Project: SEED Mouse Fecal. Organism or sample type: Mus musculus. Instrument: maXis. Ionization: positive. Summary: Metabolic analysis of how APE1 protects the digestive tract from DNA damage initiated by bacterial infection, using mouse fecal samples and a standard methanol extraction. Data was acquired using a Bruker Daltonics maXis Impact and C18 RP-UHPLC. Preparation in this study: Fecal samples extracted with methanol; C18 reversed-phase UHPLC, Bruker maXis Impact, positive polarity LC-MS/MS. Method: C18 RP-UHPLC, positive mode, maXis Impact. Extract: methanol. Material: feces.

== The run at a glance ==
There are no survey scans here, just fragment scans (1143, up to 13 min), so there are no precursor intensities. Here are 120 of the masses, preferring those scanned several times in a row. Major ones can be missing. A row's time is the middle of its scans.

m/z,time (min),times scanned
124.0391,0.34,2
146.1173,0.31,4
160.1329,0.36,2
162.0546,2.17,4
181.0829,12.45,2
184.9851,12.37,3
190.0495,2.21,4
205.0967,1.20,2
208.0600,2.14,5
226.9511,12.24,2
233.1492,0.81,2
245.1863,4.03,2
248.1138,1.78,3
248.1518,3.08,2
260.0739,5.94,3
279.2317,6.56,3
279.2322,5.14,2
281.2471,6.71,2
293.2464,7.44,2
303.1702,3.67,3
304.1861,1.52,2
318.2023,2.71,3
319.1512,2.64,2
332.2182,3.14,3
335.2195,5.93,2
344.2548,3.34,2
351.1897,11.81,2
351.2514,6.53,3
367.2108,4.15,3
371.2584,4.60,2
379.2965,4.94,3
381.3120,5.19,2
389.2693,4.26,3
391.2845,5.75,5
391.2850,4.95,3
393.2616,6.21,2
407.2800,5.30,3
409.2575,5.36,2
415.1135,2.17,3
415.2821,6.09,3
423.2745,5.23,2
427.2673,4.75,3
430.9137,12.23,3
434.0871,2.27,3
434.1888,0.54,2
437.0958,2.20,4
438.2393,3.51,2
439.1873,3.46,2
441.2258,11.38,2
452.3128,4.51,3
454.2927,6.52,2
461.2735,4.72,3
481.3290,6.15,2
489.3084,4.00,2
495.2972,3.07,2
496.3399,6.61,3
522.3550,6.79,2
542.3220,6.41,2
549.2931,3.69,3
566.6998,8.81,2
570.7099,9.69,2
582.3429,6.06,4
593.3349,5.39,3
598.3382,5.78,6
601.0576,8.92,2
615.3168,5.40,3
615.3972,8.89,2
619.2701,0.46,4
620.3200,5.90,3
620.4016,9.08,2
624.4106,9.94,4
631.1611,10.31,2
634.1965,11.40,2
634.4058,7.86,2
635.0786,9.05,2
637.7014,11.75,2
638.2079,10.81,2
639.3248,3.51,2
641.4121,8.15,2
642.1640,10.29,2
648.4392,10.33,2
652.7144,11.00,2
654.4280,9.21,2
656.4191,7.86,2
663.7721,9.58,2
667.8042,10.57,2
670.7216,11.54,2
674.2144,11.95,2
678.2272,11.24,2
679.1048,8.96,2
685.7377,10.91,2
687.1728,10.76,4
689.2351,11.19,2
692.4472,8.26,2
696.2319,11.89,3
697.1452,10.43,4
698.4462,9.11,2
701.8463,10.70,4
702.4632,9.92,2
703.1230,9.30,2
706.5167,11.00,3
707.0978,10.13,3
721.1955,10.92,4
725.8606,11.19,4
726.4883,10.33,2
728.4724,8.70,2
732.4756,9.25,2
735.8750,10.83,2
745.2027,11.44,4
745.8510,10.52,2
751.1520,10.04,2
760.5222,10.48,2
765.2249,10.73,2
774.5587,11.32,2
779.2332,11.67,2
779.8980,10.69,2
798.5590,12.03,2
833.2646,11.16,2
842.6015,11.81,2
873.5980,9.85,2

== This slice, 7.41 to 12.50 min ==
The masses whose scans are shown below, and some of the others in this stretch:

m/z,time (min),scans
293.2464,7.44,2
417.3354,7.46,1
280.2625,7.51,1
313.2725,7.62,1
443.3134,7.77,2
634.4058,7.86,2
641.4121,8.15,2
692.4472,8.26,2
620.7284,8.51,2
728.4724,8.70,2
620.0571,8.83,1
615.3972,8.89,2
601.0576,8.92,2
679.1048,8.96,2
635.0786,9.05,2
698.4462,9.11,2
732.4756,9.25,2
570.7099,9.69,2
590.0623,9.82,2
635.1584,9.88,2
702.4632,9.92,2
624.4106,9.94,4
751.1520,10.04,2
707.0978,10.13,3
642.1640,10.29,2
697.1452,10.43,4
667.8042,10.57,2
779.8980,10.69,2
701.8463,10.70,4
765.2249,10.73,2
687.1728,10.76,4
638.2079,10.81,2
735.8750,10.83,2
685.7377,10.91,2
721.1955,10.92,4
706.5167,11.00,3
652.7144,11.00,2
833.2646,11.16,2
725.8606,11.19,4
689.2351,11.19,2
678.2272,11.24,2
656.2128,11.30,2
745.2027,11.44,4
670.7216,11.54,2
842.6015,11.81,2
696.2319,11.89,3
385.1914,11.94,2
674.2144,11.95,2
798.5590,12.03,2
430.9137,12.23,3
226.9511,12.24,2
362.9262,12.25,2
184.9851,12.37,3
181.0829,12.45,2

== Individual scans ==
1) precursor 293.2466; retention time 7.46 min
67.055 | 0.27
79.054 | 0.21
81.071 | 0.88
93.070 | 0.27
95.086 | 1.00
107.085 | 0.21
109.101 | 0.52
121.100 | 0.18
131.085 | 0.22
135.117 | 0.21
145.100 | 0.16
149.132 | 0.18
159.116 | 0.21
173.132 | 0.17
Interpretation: A weak lead: FA 18:3 methyl ester, C19H32O2, [M+H]+.
Peaks: 67.055: C5H7+; 79.054: C6H7+; 81.071: C6H9+; 93.070: C7H9+; 95.086: C7H11+ (loss of C12H22O2); 107.085: C8H11+ (loss of C11H22O2); 109.101: C8H13+ (loss of C11H20O2); 121.100: C9H13+ (loss of C10H20O2); 131.085: C10H11+; 135.117: C10H15+ (loss of C9H18O2); 145.100: C11H13+; 149.132: C11H17+ (loss of C8H16O2); 159.116: C12H15+

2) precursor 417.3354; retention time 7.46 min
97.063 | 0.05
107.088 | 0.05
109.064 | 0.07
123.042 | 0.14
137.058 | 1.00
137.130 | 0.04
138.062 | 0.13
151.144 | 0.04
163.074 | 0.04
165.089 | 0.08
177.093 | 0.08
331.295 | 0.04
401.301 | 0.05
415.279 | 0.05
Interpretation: Ion formula C27H45O3+; adduct and structure open. A better scan would help confirm this.

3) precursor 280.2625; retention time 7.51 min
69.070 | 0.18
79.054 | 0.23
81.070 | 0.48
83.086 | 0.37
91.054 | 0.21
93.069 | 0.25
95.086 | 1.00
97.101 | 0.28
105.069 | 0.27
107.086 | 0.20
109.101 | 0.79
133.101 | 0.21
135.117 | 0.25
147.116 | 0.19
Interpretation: Ion formula C18H34NO+; adduct and structure open.
Peaks: 69.070: C5H9+; 79.054: C6H7+; 81.070: C6H9+ (loss of C12H25NO); 83.086: C6H11+ (loss of C12H23NO); 91.054: C7H7+; 93.069: C7H9+ (loss of C11H25NO); 95.086: C7H11+ (loss of C11H23NO); 97.101: C7H13+ (loss of C11H21NO); 105.069: C8H9+; 107.086: C8H11+ (loss of C10H23NO); 109.101: C8H13+ (loss of C10H21NO); 133.101: C10H13+; 135.117: C10H15+ (loss of C8H19NO); 147.116: C11H15+

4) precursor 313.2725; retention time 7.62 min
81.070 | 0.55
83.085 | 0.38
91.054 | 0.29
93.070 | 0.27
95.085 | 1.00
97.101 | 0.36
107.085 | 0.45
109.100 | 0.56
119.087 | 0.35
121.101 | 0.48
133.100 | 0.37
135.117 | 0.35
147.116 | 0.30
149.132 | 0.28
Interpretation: Ion C19H37O3+, likely [M+H]+ of C19H36O3; structure open.
Peaks: 81.070: C6H9+; 83.085: C6H11+; 91.054: C7H7+; 93.070: C7H9+; 95.085: C7H11+; 97.101: C7H13+; 107.085: C8H11+; 109.100: C8H13+; 121.101: C9H13+; 135.117: C10H15+; 147.116: C11H15+; 149.132: C11H17+

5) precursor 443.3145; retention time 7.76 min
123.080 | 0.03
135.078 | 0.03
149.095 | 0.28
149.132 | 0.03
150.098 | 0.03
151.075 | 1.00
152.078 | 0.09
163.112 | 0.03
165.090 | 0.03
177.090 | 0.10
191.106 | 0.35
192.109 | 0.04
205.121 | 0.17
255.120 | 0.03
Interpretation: Tentatively CC(=CCCC1(C)CCc2c(C)c(O)cc(C)c2O1)CCC=C(C)CCCC(C)C(=O)O or a related isomer (C28H42O4, [M+H]+).
Peaks: 149.095: C10H13O+; 151.075: C9H11O2+; 177.090: C11H13O2+; 191.106: C12H15O2+; 205.121: C13H17O2+
Possible structures for C28H42O4 [M+H]+ (probability): CC(=CCCC1(C)CCc2c(C)c(O)cc(C)c2O1)CCC=C(C)CCCC(C)C(=O)O: 8%; COc1cc(C)c2c(c1)CCC(C)(CCC=C(C)CCC=C(C)CCCC(C)C(=O)O)O2: 8%; CC(=CCCC1(C)CCc2cc(O)c(C)c(C)c2O1)CCC=C(C)CCCC(C)C(=O)O (in silico): 7%; COC(=O)C(C)CCCC(C)=CCCC(C)=CCCC1(C)CCc2cc(O)cc(C)c2O1: 4%; not listed: 73%

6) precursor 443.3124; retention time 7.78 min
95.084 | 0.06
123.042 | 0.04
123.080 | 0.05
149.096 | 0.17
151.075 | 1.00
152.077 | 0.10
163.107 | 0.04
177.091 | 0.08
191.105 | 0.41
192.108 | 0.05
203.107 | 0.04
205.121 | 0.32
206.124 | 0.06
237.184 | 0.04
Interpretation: Tentatively CC(=CCCC1(C)CCc2c(C)c(O)cc(C)c2O1)CCC=C(C)CCCC(C)C(=O)O or a related isomer (C28H42O4, [M+H]+).
Peaks: 95.084: C7H11+; 123.080: C8H11O+; 149.096: C10H13O+; 151.075: C9H11O2+; 177.091: C11H13O2+; 191.105: C12H15O2+; 205.121: C13H17O2+; 237.184: C15H25O2+
Possible structures for C28H42O4 [M+H]+ (probability): CC(=CCCC1(C)CCc2c(C)c(O)cc(C)c2O1)CCC=C(C)CCCC(C)C(=O)O: 8%; COc1cc(C)c2c(c1)CCC(C)(CCC=C(C)CCC=C(C)CCCC(C)C(=O)O)O2: 8%; CC(=CCCC1(C)CCc2cc(O)c(C)c(C)c2O1)CCC=C(C)CCCC(C)C(=O)O (in silico): 7%; COC(=O)C(C)CCCC(C)=CCCC(C)=CCCC1(C)CCc2cc(O)cc(C)c2O1: 4%; not listed: 73%

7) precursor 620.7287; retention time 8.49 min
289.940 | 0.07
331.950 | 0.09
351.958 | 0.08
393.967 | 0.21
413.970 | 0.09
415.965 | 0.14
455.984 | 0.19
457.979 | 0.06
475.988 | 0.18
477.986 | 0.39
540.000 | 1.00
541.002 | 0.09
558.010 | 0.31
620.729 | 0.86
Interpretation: Reads as inorganic or metal-containing ion.

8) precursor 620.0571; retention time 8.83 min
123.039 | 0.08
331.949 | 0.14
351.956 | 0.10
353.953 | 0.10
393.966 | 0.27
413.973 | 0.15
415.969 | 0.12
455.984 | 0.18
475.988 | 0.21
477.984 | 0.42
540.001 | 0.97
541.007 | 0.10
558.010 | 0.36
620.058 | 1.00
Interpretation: Reads as inorganic or metal-containing ion.

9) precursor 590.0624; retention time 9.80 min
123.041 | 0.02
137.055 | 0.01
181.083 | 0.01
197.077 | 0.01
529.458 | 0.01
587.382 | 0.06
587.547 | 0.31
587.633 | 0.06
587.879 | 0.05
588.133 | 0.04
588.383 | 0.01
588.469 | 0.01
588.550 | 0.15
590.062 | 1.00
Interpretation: Reads as inorganic or metal-containing ion.

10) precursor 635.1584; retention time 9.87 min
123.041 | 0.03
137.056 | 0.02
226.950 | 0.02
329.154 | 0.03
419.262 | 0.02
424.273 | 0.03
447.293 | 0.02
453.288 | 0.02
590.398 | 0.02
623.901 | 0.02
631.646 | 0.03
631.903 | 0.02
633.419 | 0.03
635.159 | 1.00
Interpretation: Ion formula probably C27H32NaO16+.

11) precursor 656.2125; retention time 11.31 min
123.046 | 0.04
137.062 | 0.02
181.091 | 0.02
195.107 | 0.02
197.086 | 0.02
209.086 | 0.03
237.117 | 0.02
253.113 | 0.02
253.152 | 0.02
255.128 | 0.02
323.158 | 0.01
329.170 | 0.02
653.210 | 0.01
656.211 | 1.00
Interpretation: Ranked ion formulas (unconfirmed): C31H39NNaO11S+ 0.08. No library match.

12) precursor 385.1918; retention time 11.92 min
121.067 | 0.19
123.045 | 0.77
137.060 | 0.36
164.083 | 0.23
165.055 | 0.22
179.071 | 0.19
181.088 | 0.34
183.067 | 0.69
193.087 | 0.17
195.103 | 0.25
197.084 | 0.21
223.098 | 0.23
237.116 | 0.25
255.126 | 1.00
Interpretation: By mass alone: 123.045 C7H7O2+. No confident formula. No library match.

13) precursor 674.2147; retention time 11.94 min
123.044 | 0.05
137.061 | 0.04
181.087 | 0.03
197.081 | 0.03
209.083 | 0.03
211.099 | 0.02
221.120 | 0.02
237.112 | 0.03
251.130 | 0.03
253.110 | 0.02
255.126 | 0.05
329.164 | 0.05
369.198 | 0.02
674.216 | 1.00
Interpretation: No confident formula. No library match.

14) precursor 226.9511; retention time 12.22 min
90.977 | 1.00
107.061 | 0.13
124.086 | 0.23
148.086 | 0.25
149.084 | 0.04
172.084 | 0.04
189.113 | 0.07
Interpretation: Reads as salt cluster ion. A better scan would help confirm this.

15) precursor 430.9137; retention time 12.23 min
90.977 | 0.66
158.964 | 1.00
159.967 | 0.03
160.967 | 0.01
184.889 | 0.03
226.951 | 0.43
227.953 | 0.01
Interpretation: Reads as salt cluster ion.

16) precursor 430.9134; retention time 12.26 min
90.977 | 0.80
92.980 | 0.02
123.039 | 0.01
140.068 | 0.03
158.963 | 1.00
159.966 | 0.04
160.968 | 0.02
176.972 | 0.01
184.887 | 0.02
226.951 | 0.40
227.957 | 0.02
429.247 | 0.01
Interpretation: Reads as salt cluster ion.

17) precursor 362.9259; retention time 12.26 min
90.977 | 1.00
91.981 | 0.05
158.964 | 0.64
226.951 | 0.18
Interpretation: Reads as salt cluster ion.

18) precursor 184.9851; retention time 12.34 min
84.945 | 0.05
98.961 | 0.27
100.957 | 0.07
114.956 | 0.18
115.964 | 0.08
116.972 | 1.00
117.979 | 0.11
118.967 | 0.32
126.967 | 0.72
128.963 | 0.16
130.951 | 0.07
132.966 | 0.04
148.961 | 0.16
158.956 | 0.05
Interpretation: Reads as inorganic or metal-containing ion.

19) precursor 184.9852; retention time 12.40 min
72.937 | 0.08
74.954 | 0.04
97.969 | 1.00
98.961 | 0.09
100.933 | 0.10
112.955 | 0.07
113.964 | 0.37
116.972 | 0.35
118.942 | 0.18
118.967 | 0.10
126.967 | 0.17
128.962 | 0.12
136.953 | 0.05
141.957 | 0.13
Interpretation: Reads as inorganic or metal-containing ion.

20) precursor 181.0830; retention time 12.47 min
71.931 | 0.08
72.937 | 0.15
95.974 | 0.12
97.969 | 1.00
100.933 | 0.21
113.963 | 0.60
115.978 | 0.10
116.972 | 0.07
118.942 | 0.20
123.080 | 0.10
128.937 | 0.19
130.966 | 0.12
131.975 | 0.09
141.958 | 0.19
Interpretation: Reads as inorganic or metal-containing ion.

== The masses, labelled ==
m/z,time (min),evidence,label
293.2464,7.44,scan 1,"tentatively FA 18:3 methyl ester, C19H32O2 [M+H]+"
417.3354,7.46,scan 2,probably C27H45O3+
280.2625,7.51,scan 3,C18H34NO+
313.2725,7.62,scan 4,probably C19H36O3 [M+H]+
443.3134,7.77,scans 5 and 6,"tentatively CC(=CCCC1(C)CCc2c(C)c(O)cc(C)c2O1)CCC=C(C)CCCC(C)C(=O)O or an isomer, C28H42O4 [M+H]+"
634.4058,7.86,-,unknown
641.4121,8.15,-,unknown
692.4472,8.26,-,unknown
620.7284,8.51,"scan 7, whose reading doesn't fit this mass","probably a PEG-type polymer or detergent, in a series 44.026 Da apart in neutral mass"
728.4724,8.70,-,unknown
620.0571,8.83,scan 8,probably an inorganic or metal-containing ion
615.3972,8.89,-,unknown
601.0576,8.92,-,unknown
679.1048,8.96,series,"probably a PEG-type polymer or detergent, in a series 44.026 Da apart in neutral mass"
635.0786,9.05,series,"probably a PEG-type polymer or detergent, in a series 44.026 Da apart in neutral mass"
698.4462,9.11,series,"probably a PEG-type polymer or detergent, in a series 44.026 Da apart in neutral mass"
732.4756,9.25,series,"probably a PEG-type polymer or detergent, in a series 44.026 Da apart in neutral mass"
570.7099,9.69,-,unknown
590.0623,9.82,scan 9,probably an inorganic or metal-containing ion
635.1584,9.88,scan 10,tentatively C27H32NaO16+
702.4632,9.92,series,"probably a PEG-type polymer or detergent, in a series 44.026 Da apart in neutral mass"
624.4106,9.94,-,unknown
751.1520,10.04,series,"probably a PEG-type polymer or detergent, in a series 44.026 Da apart in neutral mass"
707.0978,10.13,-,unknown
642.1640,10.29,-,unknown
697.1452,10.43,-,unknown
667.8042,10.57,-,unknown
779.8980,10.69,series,"probably a PEG-type polymer or detergent, in a series 44.026 Da apart in neutral mass"
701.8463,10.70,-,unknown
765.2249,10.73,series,"probably a PEG-type polymer or detergent, in a series 44.026 Da apart in neutral mass"
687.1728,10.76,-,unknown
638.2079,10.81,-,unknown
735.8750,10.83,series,"probably a PEG-type polymer or detergent, in a series 44.026 Da apart in neutral mass"
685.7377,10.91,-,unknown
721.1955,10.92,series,"probably a PEG-type polymer or detergent, in a series 44.026 Da apart in neutral mass"
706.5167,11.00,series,"probably a PEG-type polymer or detergent, in a series 44.026 Da apart in neutral mass"
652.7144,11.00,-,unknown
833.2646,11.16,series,"probably a PEG-type polymer or detergent, in a series 44.026 Da apart in neutral mass"
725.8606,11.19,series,"probably a PEG-type polymer or detergent, in a series 44.026 Da apart in neutral mass"
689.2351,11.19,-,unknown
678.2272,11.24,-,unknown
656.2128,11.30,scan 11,unknown
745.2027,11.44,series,"probably a PEG-type polymer or detergent, in a series 44.026 Da apart in neutral mass"
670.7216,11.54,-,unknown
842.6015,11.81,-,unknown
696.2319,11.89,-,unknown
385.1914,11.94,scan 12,unknown
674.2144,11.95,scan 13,unknown
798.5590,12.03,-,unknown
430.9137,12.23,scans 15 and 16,probably a salt cluster ion
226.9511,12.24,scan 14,probably a salt cluster ion
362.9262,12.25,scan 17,probably a salt cluster ion
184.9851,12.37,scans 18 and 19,probably an inorganic or metal-containing ion
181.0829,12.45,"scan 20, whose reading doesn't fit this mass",unknown